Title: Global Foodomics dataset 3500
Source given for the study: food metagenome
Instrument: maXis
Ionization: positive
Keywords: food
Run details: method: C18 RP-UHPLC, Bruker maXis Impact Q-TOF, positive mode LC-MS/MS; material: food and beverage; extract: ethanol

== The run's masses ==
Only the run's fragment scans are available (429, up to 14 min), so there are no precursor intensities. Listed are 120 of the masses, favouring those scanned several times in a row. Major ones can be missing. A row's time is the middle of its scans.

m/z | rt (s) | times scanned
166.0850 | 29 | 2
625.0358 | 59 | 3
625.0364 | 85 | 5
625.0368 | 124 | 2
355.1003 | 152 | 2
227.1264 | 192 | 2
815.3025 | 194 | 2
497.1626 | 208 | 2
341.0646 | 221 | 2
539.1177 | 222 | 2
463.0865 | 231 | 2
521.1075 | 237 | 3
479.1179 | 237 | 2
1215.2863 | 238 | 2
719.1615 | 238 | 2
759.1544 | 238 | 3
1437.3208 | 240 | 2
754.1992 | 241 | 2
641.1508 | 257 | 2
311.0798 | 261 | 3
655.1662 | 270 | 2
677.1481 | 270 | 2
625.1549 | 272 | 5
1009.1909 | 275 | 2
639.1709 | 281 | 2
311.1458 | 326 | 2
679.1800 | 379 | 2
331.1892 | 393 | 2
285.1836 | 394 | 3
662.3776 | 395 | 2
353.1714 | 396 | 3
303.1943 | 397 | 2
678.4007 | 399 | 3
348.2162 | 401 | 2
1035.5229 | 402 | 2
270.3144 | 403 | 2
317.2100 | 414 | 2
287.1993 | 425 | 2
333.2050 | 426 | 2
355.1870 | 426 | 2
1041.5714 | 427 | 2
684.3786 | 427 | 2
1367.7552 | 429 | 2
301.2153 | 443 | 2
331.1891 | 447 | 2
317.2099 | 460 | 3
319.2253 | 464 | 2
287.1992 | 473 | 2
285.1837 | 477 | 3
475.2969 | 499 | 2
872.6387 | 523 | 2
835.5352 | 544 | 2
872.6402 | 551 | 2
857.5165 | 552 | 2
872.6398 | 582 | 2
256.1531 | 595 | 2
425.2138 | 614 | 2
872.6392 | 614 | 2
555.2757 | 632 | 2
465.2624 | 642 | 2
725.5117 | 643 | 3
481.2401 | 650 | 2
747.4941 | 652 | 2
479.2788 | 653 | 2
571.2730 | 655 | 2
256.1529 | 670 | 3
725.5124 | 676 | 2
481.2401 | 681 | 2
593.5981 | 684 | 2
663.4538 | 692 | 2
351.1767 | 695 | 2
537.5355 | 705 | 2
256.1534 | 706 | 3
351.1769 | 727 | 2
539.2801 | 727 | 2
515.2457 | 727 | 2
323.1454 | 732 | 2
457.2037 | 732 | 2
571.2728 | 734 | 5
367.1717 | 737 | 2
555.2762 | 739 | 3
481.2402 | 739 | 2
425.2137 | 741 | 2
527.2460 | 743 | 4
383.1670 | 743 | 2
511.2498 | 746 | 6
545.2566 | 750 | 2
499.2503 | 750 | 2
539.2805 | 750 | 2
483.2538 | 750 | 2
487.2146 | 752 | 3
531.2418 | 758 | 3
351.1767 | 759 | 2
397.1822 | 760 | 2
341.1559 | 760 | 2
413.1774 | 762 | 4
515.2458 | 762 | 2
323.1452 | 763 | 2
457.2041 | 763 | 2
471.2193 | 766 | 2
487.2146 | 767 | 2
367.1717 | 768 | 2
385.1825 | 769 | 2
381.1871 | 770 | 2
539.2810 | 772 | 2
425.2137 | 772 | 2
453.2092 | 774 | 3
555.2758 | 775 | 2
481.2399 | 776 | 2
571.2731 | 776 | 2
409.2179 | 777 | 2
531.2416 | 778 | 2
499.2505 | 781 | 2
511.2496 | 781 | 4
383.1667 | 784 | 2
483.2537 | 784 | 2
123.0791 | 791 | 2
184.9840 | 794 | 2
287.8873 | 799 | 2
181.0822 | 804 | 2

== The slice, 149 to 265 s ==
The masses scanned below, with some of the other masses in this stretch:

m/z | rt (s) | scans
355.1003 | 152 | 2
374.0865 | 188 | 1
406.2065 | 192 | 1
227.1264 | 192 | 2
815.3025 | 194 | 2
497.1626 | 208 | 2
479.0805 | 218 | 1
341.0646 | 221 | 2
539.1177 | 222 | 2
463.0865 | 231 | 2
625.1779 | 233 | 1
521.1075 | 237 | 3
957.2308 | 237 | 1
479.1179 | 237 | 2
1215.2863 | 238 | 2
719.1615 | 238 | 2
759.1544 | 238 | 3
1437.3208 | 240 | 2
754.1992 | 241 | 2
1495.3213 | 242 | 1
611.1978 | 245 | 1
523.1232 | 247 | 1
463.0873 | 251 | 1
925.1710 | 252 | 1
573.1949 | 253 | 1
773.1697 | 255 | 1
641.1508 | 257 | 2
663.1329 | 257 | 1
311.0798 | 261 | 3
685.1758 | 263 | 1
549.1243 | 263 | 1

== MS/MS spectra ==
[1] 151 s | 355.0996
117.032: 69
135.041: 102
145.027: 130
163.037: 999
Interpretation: Level 2: Chlorogenic Acid | C16H18O9 | [M+H]+ | OC1CC(O)(C(=O)O)CC(OC(=O)C=Cc2ccc(O)c(O)c2)C1O Could also be Cryptochlorogenic acid (O=C(C=Cc1ccc(O)c(O)c1)OC1C(O)CC(O)(C(=O)O)CC1O).
Peak assignments:
  163.037: C9H7O3+
  145.027: C9H5O2+
  135.041: C8H7O2+
  117.032: C8H5O+

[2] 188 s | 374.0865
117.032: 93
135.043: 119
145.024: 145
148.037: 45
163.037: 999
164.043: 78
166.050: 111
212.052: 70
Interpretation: C18H16NO8+; most likely C18H15NO8 as [M+H]+. No structure assigned. (p = 0.92).
Peak assignments:
  212.052: C9H10NO5+
  166.050: C8H8NO3+
  163.037: C9H7O3+
  148.037: C8H6NO2+
  135.043: C8H7O2+
  117.032: C8H5O+

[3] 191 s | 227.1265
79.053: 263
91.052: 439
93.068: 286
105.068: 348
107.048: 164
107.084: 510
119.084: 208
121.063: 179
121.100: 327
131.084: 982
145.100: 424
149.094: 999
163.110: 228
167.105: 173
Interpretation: [M+H]+, C12H18O4, O=C(O)CC1CCC(=O)C1CC=CCCO, 12-hydroxyjasmonic acid [level 2].
Peak assignments:
  167.105: C10H15O2+ (C2H4O2 lost)
  163.110: C11H15O+ (CH2O2 + H2O lost)
  149.094: C10H13O+ (C2H6O3 lost)
  145.100: C11H13+
  131.084: C10H11+
  121.100: C9H13+
  121.063: C8H9O+
  119.084: C9H11+
  107.084: C8H11+
  107.048: C7H7O+
  105.068: C8H9+
  93.068: C7H9+
  91.052: C7H7+
  79.053: C6H7+

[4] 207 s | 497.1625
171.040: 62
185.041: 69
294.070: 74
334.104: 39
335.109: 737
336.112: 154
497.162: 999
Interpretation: Putatively 4-Allyl-o-phenylenebis(beta-D-glucopyranoside) (C21H30O12, [M+Na]+): C=CCc1ccc(OC2OC(CO)C(O)C(O)C2O)c(OC2OC(CO)C(O)C(O)C2O)c1 No standard was run, so an isomer is possible.
Peak assignments:
  497.162: precursor
  171.040: C9H8NaO2+

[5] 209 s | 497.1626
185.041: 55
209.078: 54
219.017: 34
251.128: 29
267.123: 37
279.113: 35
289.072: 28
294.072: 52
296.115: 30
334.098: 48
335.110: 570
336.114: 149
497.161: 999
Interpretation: [M+Na]+ of 4-Allyl-o-phenylenebis(beta-D-glucopyranoside) (C21H30O12); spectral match. C=CCc1ccc(OC2OC(CO)C(O)C(O)C2O)c(OC2OC(CO)C(O)C(O)C2O)c1 No standard was run, so an isomer is possible.

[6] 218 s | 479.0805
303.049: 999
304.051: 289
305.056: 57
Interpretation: Tentatively Quercetin-3-O-glucuronide, O=C(O)C1OC(Oc2c(-c3ccc(O)c(O)c3)oc3cc(O)cc(O)c3c2=O)C(O)C(O)C1O or a related isomer (C21H18O13, [M+H]+). (p = 0.57).
Ranked candidates for C21H18O13 [M+H]+:
  Quercetin-3-O-glucuronide, O=C(O)C1OC(Oc2c(-c3ccc(O)c(O)c3)oc3cc(O)cc(O)c3c2=O)C(O)C(O)C1O, p=0.10
  Quercetin 7-glucuronide, O=C(O)C1OC(Oc2cc(O)c3c(=O)c(O)c(-c4ccc(O)c(O)c4)oc3c2)C(O)C(O)C1O, p=0.04
  something else, p=0.86
Peak assignments:
  303.049: C15H11O7+

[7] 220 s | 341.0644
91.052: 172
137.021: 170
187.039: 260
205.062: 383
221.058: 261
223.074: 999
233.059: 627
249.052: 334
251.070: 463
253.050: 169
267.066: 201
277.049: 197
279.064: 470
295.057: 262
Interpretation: Composition C18H13O7+; not identified further. (p = 0.99).
Peak assignments:
  295.057: C17H11O5+ (CH2O2 lost)
  279.064: C17H11O4+ (CH2O3 lost)
  277.049: C17H9O4+ (CH2O2 + H2O lost)
  253.050: C15H9O4+ (C3H4O3 lost)
  251.070: C16H11O3+ (C2H2O4 lost)
  249.052: C16H9O3+ (C2H4O4 lost)
  233.059: C16H9O2+
  223.074: C15H11O2+
  221.058: C15H9O2+
  205.062: C15H9O+
  187.039: C11H7O3+
  137.021: C7H5O3+
  91.052: C7H7+

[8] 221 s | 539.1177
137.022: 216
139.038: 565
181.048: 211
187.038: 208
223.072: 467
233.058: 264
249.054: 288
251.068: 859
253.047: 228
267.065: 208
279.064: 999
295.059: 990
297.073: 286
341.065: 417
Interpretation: [M+H]+ of C27H22O12: Lithospermic acid, O=C(C=Cc1ccc(O)c2c1C(C(=O)O)C(c1ccc(O)c(O)c1)O2)OC(Cc1ccc(O)c(O)c1)C(=O)O, or an isomer much like it. (p = 0.92).
Ranked candidates for C27H22O12 [M+H]+:
  Lithospermic acid, O=C(C=Cc1ccc(O)c2c1C(C(=O)O)C(c1ccc(O)c(O)c1)O2)OC(Cc1ccc(O)c(O)c1)C(=O)O, p=0.19
  O=C(O)C=Cc1ccc(O)c2c1C(C(=O)OC(Cc1ccc(O)c(O)c1)C(=O)O)C(c1ccc(O)c(O)c1)O2, p=0.11
  O=C(O)C=Cc1ccc(O)c(O)c1C(=Cc1ccc(O)c(O)c1)C(=O)OC(Cc1ccc(O)c(O)c1)C(=O)O, p=0.03
  something else, p=0.67
Peak assignments:
  297.073: C17H13O5+
  295.059: C17H11O5+
  279.064: C17H11O4+
  267.065: C16H11O4+
  253.047: C15H9O4+
  251.068: C16H11O3+
  249.054: C16H9O3+
  233.058: C16H9O2+
  223.072: C15H11O2+
  187.038: C11H7O3+
  181.048: C9H9O4+
  139.038: C7H7O3+
  137.022: C7H5O3+

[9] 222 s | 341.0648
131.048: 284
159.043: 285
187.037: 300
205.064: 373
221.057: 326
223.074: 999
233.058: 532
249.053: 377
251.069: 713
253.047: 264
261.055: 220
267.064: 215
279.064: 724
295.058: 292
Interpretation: Composition C18H13O7+; not identified further. (p = 0.99).
Peak assignments:
  295.058: C17H11O5+ (CH2O2 lost)
  279.064: C17H11O4+ (CH2O3 lost)
  267.064: C16H11O4+ (C2H2O3 lost)
  261.055: C17H9O3+ (CH4O4 lost)
  253.047: C15H9O4+ (C3H4O3 lost)
  251.069: C16H11O3+ (C2H2O4 lost)
  249.053: C16H9O3+ (C2H4O4 lost)
  233.058: C16H9O2+
  223.074: C15H11O2+
  221.057: C15H9O2+
  205.064: C15H9O+
  187.037: C11H7O3+
  159.043: C10H7O2+
  131.048: C9H7O+

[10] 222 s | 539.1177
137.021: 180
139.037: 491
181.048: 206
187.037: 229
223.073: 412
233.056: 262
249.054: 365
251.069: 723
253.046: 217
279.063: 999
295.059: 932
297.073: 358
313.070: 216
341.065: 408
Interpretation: [M+H]+ of C27H22O12: Lithospermic acid, O=C(C=Cc1ccc(O)c2c1C(C(=O)O)C(c1ccc(O)c(O)c1)O2)OC(Cc1ccc(O)c(O)c1)C(=O)O, or an isomer much like it. (p = 0.92).
Ranked candidates for C27H22O12 [M+H]+:
  Lithospermic acid, O=C(C=Cc1ccc(O)c2c1C(C(=O)O)C(c1ccc(O)c(O)c1)O2)OC(Cc1ccc(O)c(O)c1)C(=O)O, p=0.19
  O=C(O)C=Cc1ccc(O)c2c1C(C(=O)OC(Cc1ccc(O)c(O)c1)C(=O)O)C(c1ccc(O)c(O)c1)O2, p=0.11
  O=C(O)C=Cc1ccc(O)c(O)c1C(=Cc1ccc(O)c(O)c1)C(=O)OC(Cc1ccc(O)c(O)c1)C(=O)O, p=0.03
  something else, p=0.67
Peak assignments:
  297.073: C17H13O5+
  295.059: C17H11O5+
  279.063: C17H11O4+
  253.046: C15H9O4+
  251.069: C16H11O3+
  249.054: C16H9O3+
  233.056: C16H9O2+
  223.073: C15H11O2+
  187.037: C11H7O3+
  181.048: C9H9O4+
  139.037: C7H7O3+
  137.021: C7H5O3+

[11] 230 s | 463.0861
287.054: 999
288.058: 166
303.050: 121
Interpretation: Composition C21H19O12+; not identified further. (p = 0.99).
Ranked candidates:
  O=C(O)C1OC(Oc2cc3c(O)cc(O)cc3[o+]c2-c2ccc(O)c(O)c2)C(O)C(O)C1O as [M]+, p=0.10
  O=C(O)C1OC(Oc2cc(O)c3cc(O)c(-c4ccc(O)c(O)c4)[o+]c3c2)C(O)C(O)C1O as [M]+, p=0.05
  Luteolin 7-glucuronide, O=C(O)C1OC(Oc2cc(O)c3c(=O)cc(-c4ccc(O)c(O)c4)oc3c2)C(O)C(O)C1O as [M+H]+, p=0.04
  something else, p=0.81
Peak assignments:
  287.054: C15H11O6+

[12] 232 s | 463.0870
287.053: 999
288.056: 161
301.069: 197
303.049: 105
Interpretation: Composition C21H19O12+; not identified further. (p = 0.99).
Ranked candidates:
  O=C(O)C1OC(Oc2cc3c(O)cc(O)cc3[o+]c2-c2ccc(O)c(O)c2)C(O)C(O)C1O as [M]+, p=0.10
  O=C(O)C1OC(Oc2cc(O)c3cc(O)c(-c4ccc(O)c(O)c4)[o+]c3c2)C(O)C(O)C1O as [M]+, p=0.05
  Luteolin 7-glucuronide, O=C(O)C1OC(Oc2cc(O)c3c(=O)cc(-c4ccc(O)c(O)c4)oc3c2)C(O)C(O)C1O as [M+H]+, p=0.04
  something else, p=0.81
Peak assignments:
  303.049: C15H11O7+
  301.069: C16H13O6+
  287.053: C15H11O6+

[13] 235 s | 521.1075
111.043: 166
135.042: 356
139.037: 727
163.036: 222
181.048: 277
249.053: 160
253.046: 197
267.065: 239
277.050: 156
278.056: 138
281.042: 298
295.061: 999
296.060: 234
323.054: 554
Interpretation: C27H21O11+; most likely C27H20O11 as [M+H]+. No structure assigned. (p = 0.96).
Ranked candidates for C27H22O12 [M+H-H2O]+:
  Lithospermic acid, O=C(C=Cc1ccc(O)c2c1C(C(=O)O)C(c1ccc(O)c(O)c1)O2)OC(Cc1ccc(O)c(O)c1)C(=O)O, p=0.09
  O=C(O)C=Cc1ccc(O)c2c1C(C(=O)OC(Cc1ccc(O)c(O)c1)C(=O)O)C(c1ccc(O)c(O)c1)O2, p=0.08
  something else, p=0.83
Peak assignments:
  323.054: C18H11O6+
  281.042: C16H9O5+
  267.065: C16H11O4+
  253.046: C15H9O4+
  249.053: C16H9O3+
  181.048: C9H9O4+
  163.036: C9H7O3+
  139.037: C7H7O3+
  135.042: C8H7O2+
  111.043: C6H7O2+

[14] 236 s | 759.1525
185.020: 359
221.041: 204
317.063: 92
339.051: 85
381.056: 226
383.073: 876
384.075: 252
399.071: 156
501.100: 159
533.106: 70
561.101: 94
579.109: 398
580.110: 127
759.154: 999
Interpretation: C36H32NaO17+; most likely C36H32O17 as [M+Na]+. No structure assigned. Another ion of the same compound would help confirm this. (p = 0.85)

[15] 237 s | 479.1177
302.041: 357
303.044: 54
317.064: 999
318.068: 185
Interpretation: Composition C22H23O12+; not identified further. (p = 1.00). Likely class: Flavonoids.
Peak assignments:
  317.064: C16H13O7+

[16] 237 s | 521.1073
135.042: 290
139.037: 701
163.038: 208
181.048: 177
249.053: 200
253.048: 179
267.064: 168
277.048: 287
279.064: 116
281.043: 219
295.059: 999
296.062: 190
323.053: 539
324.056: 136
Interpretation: C27H21O11+; most likely C27H20O11 as [M+H]+. No structure assigned. (p = 0.97).
Ranked candidates for C27H22O12 [M+H-H2O]+:
  Lithospermic acid, O=C(C=Cc1ccc(O)c2c1C(C(=O)O)C(c1ccc(O)c(O)c1)O2)OC(Cc1ccc(O)c(O)c1)C(=O)O, p=0.09
  O=C(O)C=Cc1ccc(O)c2c1C(C(=O)OC(Cc1ccc(O)c(O)c1)C(=O)O)C(c1ccc(O)c(O)c1)O2, p=0.08
  something else, p=0.83
Peak assignments:
  323.053: C18H11O6+
  295.059: C17H11O5+
  281.043: C16H9O5+
  279.064: C17H11O4+
  277.048: C17H9O4+
  267.064: C16H11O4+
  253.048: C15H9O4+
  249.053: C16H9O3+
  181.048: C9H9O4+
  163.038: C9H7O3+
  139.037: C7H7O3+
  135.042: C8H7O2+

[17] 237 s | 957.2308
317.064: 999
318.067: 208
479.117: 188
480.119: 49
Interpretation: Composition C44H45O24+; not identified further. (p = 0.97).
Ranked candidates for C22H22O12 [2M+H]+:
  Isorhamnetin-3-O-glucoside, COc1cc(-c2oc3cc(O)cc(O)c3c(=O)c2OC2OC(CO)C(O)C(O)C2O)ccc1O, p=0.09
  Rhamnetin 3-galactoside, COc1cc(O)c2c(=O)c(OC3OC(CO)C(O)C(O)C3O)c(-c3ccc(O)c(O)c3)oc2c1, p=0.05
  something else, p=0.86
Peak assignments:
  317.064: C16H13O7+

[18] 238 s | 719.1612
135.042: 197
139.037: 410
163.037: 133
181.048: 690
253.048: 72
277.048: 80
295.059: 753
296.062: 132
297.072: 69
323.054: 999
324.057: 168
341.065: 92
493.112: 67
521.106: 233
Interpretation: Salvianolic acid B, C36H30O16, [M+H]+, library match (level 2). SMILES O=C(C=Cc1ccc(O)c2c1C(C(=O)OC(Cc1ccc(O)c(O)c1)C(=O)O)C(c1ccc(O)c(O)c1)O2)OC(Cc1ccc(O)c(O)c1)C(=O)O.
Peak assignments:
  295.059: C17H11O5+
  277.048: C17H9O4+
  253.048: C15H9O4+
  181.048: C9H9O4+
  163.037: C9H7O3+ caffeoyl acylium
  139.037: C7H7O3+
  135.042: C8H7O2+

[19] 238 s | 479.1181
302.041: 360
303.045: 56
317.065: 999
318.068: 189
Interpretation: Composition C22H23O12+; not identified further. (p = 1.00).
Peak assignments:
  317.065: C16H13O7+

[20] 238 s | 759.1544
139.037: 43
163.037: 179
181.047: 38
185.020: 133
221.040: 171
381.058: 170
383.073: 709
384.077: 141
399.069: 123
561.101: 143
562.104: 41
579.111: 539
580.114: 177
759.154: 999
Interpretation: C36H32NaO17+; most likely C36H32O17 as [M+Na]+. No structure assigned. Another ion of the same compound would help confirm this. (p = 0.85).
Peak assignments:
  759.154: precursor
  163.037: C9H7O3+

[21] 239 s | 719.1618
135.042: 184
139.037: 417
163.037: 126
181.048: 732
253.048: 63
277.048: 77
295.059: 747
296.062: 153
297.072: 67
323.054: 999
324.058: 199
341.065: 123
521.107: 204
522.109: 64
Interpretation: Neutral formula C36H30O16 ([M+H]+); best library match Salvianolic acid B, SMILES c1(C2Oc3c(O)ccc(C=CC(=O)OC(Cc4ccc(O)c(O)c4)C(=O)O)c3C2C(=O)OC(Cc2ccc(O)c(O)c2)C(=O)O)ccc(O)c(O)c1.
Peak assignments:
  295.059: C17H11O5+
  277.048: C17H9O4+
  253.048: C15H9O4+
  181.048: C9H9O4+
  163.037: C9H7O3+ caffeoyl acylium
  139.037: C7H7O3+
  135.042: C8H7O2+

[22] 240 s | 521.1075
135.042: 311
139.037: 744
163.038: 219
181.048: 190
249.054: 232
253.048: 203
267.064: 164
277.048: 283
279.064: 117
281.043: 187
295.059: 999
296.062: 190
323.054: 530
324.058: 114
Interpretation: C27H21O11+; most likely C27H20O11 as [M+H]+. No structure assigned. (p = 0.98).
Ranked candidates for C27H22O12 [M+H-H2O]+:
  Lithospermic acid, O=C(C=Cc1ccc(O)c2c1C(C(=O)O)C(c1ccc(O)c(O)c1)O2)OC(Cc1ccc(O)c(O)c1)C(=O)O, p=0.09
  O=C(O)C=Cc1ccc(O)c2c1C(C(=O)OC(Cc1ccc(O)c(O)c1)C(=O)O)C(c1ccc(O)c(O)c1)O2, p=0.08
  something else, p=0.83
Peak assignments:
  323.054: C18H11O6+
  295.059: C17H11O5+
  281.043: C16H9O5+
  279.064: C17H11O4+
  277.048: C17H9O4+
  267.064: C16H11O4+
  253.048: C15H9O4+
  249.054: C16H9O3+
  181.048: C9H9O4+
  163.038: C9H7O3+
  139.037: C7H7O3+
  135.042: C8H7O2+

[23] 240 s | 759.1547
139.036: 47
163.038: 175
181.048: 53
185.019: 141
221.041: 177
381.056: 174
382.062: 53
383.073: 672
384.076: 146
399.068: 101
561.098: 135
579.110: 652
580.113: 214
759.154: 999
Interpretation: C36H32NaO17+; most likely C36H32O17 as [M+Na]+. No structure assigned. Another ion of the same compound would help confirm this. (p = 0.88).
Peak assignments:
  759.154: precursor
  185.019: C9H6NaO3+
  181.048: C9H9O4+
  163.038: C9H7O3+

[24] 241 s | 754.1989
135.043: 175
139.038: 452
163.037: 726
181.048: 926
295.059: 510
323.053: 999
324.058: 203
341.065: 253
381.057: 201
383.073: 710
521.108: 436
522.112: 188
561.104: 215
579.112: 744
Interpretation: Comes out with scan 14, and the two masses fit one molecule, C36H32O17, as [M+Na]+ there and [M+NH4]+ here. The ion is then C36H36NO17+.
Peak assignments:
  579.112: C29H23O13+
  383.073: C20H15O8+
  381.057: C20H13O8+
  323.053: C18H11O6+
  295.059: C17H11O5+
  181.048: C9H9O4+
  163.037: C9H7O3+
  139.038: C7H7O3+
  135.043: C8H7O2+

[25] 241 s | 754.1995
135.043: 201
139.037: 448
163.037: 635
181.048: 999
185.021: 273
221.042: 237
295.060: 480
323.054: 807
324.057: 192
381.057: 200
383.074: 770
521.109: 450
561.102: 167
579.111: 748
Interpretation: Appears at about the same time as scan 14, and the two masses fit one molecule, C36H32O17, as [M+Na]+ there and [M+NH4]+ here. The ion is then C36H36NO17+.
Peak assignments:
  579.111: C29H23O13+
  521.109: C20H25O16+
  383.074: C20H15O8+
  381.057: C20H13O8+
  323.054: C18H11O6+
  221.042: C11H9O5+
  181.048: C9H9O4+
  163.037: C9H7O3+
  139.037: C7H7O3+
  135.043: C8H7O2+

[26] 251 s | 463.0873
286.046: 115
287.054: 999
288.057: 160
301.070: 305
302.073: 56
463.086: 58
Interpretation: Composition C21H19O12+; not identified further. (p = 0.99).
Ranked candidates:
  O=C(O)C1OC(Oc2cc3c(O)cc(O)cc3[o+]c2-c2ccc(O)c(O)c2)C(O)C(O)C1O as [M]+, p=0.10
  O=C(O)C1OC(Oc2cc(O)c3cc(O)c(-c4ccc(O)c(O)c4)[o+]c3c2)C(O)C(O)C1O as [M]+, p=0.05
  Luteolin 7-glucuronide, O=C(O)C1OC(Oc2cc(O)c3c(=O)cc(-c4ccc(O)c(O)c4)oc3c2)C(O)C(O)C1O as [M+H]+, p=0.04
  something else, p=0.81
Peak assignments:
  463.086: precursor
  301.070: C16H13O6+
  287.054: C15H11O6+

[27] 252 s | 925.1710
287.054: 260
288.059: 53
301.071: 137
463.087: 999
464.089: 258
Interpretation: Composition C42H37O24+; not identified further. (p = 0.98).
Peak assignments:
  287.054: C15H11O6+

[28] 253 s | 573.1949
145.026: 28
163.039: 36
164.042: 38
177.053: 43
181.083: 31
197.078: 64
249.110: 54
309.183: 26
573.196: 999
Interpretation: Ion formula probably C29H33O12+. (p = 0.65).
Ranked candidates for C29H32O12 [M+H]+:
  COC(=O)C1(O)CC(O)C(OC(=O)C=Cc2ccc(OC)c(O)c2)C(OC(=O)C=Cc2ccc(OC)c(OC)c2)C1, p=0.17
  CCCCOC1(C(=O)O)CC(OC(=O)C=Cc2ccc(O)c(O)c2)C(O)C(OC(=O)C=Cc2ccc(O)c(O)c2)C1, p=0.09
  COC(=O)C1(O)CC(OC(=O)C=Cc2ccc(OC)c(O)c2)C(O)C(OC(=O)C=Cc2ccc(OC)c(OC)c2)C1, p=0.07
  CCCCOC(=O)C1(O)CC(O)C(OC(=O)C=Cc2ccc(O)c(O)c2)C(OC(=O)C=Cc2ccc(O)c(O)c2)C1, p=0.06
  something else, p=0.61
Peak assignments:
  573.196: precursor
  309.183: C21H25O2+
  249.110: C14H17O4+
  197.078: C10H13O4+
  177.053: C10H9O3+
  163.039: C9H7O3+
  145.026: C9H5O2+

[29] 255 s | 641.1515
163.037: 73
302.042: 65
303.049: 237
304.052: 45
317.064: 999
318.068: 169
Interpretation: C31H29O15+; most likely C31H29O15 as [M]+. No structure assigned. (p = 0.85). Likely class: Flavonoids.
Ranked candidates for C31H29O15 [M]+:
  COc1cc(-c2[o+]c3cc(O)cc(O)c3cc2OC2OC(COC(=O)C=Cc3ccc(O)c(O)c3)C(O)C(O)C2O)cc(O)c1O, p=0.46
  something else, p=0.54
Peak assignments:
  317.064: C16H13O7+
  303.049: C15H11O7+
  163.037: C9H7O3+

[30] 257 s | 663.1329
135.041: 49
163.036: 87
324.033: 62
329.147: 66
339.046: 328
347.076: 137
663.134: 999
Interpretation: Ion formula probably C31H28NaO15+. (p = 0.58).
Ranked candidates for C31H28O15 [M+Na]+:
  COc1c(OC2OC(COC(=O)C=Cc3ccc(O)c(O)c3)C(O)C(O)C2O)cc2oc(-c3ccc(O)c(O)c3)cc(=O)c2c1O, p=0.17
  COc1cc(-c2oc3cc(O)cc(O)c3c(=O)c2OC2OC(COC(=O)C=Cc3ccc(O)c(O)c3)C(O)C(O)C2O)ccc1O, p=0.06
  COc1cc(-c2oc3cc(=O)cc(O)c-3cc2OC2OC(COC(=O)C=Cc3ccc(O)c(O)c3)C(O)C(O)C2O)cc(O)c1O, p=0.06
  COc1ccc(-c2oc3cc(O)cc(O)c3c(=O)c2OC2OC(COC(=O)C=Cc3ccc(O)c(O)c3)C(O)C(O)C2O)cc1O, p=0.04
  something else, p=0.67

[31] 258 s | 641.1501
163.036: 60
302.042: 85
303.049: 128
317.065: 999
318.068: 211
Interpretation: C31H29O15+; most likely C31H29O15 as [M]+. No structure assigned. (p = 0.85).
Ranked candidates for C31H29O15 [M]+:
  COc1cc(-c2[o+]c3cc(O)cc(O)c3cc2OC2OC(COC(=O)C=Cc3ccc(O)c(O)c3)C(O)C(O)C2O)cc(O)c1O, p=0.46
  something else, p=0.54
Peak assignments:
  303.049: C15H11O7+
  163.036: C9H7O3+

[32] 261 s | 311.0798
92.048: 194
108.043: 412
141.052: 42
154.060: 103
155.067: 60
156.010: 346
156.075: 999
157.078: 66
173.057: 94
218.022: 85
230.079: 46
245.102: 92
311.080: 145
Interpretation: [M+H]+ of C12H14N4O4S, probably Sulfadimethoxine, COc1cc(NS(=O)(=O)c2ccc(N)cc2)nc(OC)n1. (p = 0.79).
Ranked candidates for C12H14N4O4S [M+H]+:
  Sulfadimethoxine, COc1cc(NS(=O)(=O)c2ccc(N)cc2)nc(OC)n1, p=0.79
  sulphamoprine, COc1cc(OC)nc(NS(=O)(=O)c2ccc(N)cc2)n1, p=0.09
  Sulfadoxine, COc1ncnc(NS(=O)(=O)c2ccc(N)cc2)c1OC, p=0.05
  something else, p=0.07
Peak assignments:
  311.080: precursor
  245.102: C12H13N4O2+ (H2O2S lost)
  218.022: C6H8N3O4S+ (C6H7N lost)
  156.075: C6H10N3O2+
  156.010: C6H6NO2S+
  154.060: C6H8N3O2+
  108.043: C6H6NO+
  92.048: C6H6N+

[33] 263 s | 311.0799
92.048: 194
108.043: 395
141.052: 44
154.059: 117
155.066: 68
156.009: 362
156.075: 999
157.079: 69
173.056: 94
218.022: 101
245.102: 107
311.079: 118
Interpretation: [M+H]+ of C12H14N4O4S, probably Sulfadimethoxine, COc1cc(NS(=O)(=O)c2ccc(N)cc2)nc(OC)n1. (p = 0.79).
Ranked candidates for C12H14N4O4S [M+H]+:
  Sulfadimethoxine, COc1cc(NS(=O)(=O)c2ccc(N)cc2)nc(OC)n1, p=0.79
  sulphamoprine, COc1cc(OC)nc(NS(=O)(=O)c2ccc(N)cc2)n1, p=0.09
  Sulfadoxine, COc1ncnc(NS(=O)(=O)c2ccc(N)cc2)c1OC, p=0.05
  something else, p=0.07
Peak assignments:
  311.079: precursor
  245.102: C12H13N4O2+ (H2O2S lost)
  218.022: C6H8N3O4S+ (C6H7N lost)
  156.075: C6H10N3O2+
  156.009: C6H6NO2S+
  154.059: C6H8N3O2+
  108.043: C6H6NO+
  92.048: C6H6N+

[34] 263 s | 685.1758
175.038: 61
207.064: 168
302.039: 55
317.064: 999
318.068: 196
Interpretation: Composition C33H33O16+; not identified further. (p = 0.98).
Peak assignments:
  317.064: C16H13O7+
  207.064: C11H11O4+
  175.038: C10H7O3+

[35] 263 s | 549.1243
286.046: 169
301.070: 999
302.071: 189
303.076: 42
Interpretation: Tentatively Luteolin 4'-methyl ether 7-(6''-malonylglucoside), COc1ccc(-c2cc(=O)c3c(O)cc(OC4OC(COC(=O)CC(=O)O)C(O)C(O)C4O)cc3o2)cc1O or a related isomer (C25H24O14, [M+H]+). (p = 0.52).
Ranked candidates:
  Luteolin 4'-methyl ether 7-(6''-malonylglucoside), COc1ccc(-c2cc(=O)c3c(O)cc(OC4OC(COC(=O)CC(=O)O)C(O)C(O)C4O)cc3o2)cc1O as [M+H]+, p=0.17
  Chrysoeriol 7-O-(6''-malonyl-glucoside), COc1cc(-c2cc(=O)c3c(O)cc(OC4OC(COC(=O)CC(=O)O)C(O)C(O)C4O)cc3o2)ccc1O as [M+H]+, p=0.06
  Peonidin 3-(6''-malonyl-glucoside), COc1cc(-c2[o+]c3cc(O)cc(O)c3cc2OC2OC(COC(=O)CC(=O)O)C(O)C(O)C2O)ccc1O as [M]+, p=0.05
  something else, p=0.72
Peak assignments:
  301.070: C16H13O6+

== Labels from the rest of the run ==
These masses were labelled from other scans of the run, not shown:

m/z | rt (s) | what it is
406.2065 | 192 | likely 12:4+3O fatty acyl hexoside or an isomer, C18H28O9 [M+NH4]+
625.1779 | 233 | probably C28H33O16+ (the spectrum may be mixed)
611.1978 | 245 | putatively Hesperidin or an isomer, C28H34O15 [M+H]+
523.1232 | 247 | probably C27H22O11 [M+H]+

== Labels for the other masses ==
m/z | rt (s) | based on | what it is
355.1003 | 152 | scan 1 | putatively Chlorogenic Acid or an isomer, C16H18O9 [M+H]+
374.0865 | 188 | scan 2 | probably C18H15NO8 [M+H]+
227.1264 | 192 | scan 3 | putatively 12-hydroxyjasmonic acid, C12H18O4 [M+H]+
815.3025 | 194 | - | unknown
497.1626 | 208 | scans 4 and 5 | putatively 4-Allyl-o-phenylenebis(beta-D-glucopyranoside) or an isomer, C21H30O12 [M+Na]+
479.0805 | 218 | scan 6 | tentatively Quercetin-3-O-glucuronide or an isomer, C21H18O13 [M+H]+
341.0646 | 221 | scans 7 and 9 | C18H13O7+
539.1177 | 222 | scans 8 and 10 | Lithospermic acid or an isomer, C27H22O12 [M+H]+
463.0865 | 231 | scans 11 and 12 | C21H19O12+
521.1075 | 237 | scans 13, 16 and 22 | probably C27H20O11 [M+H]+
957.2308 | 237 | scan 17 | C44H45O24+
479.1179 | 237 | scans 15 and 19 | C22H23O12+
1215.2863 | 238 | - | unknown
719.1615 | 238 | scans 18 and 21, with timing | putatively Salvianolic acid B, C36H30O16 [M+H]+, though it may just be [M+H-H2O]+ of the molecule that gives 754.1992 (C36H32O17)
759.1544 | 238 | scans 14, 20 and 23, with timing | probably [M+Na]+ of the molecule that gives 754.1992 (C36H32O17)
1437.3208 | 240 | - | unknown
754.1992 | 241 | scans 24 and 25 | probably C36H32O17 [M+NH4]+
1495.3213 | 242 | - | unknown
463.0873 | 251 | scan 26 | C21H19O12+
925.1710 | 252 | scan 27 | C42H37O24+
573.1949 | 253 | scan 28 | tentatively C29H33O12+
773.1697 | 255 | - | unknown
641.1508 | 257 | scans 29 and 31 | probably C31H29O15 [M]+
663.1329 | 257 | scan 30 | tentatively C31H28NaO15+
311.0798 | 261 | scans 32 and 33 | likely Sulfadimethoxine, C12H14N4O4S [M+H]+, often an added standard
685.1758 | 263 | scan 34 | C33H33O16+
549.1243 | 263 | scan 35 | tentatively Luteolin 4'-methyl ether 7-(6''-malonylglucoside) or an isomer, C25H24O14 [M+H]+

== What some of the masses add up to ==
- At 241 s, 2 masses probably come from one molecule, C36H32O17: 754.1992 [M+NH4]+ and 759.1544 [M+Na]+.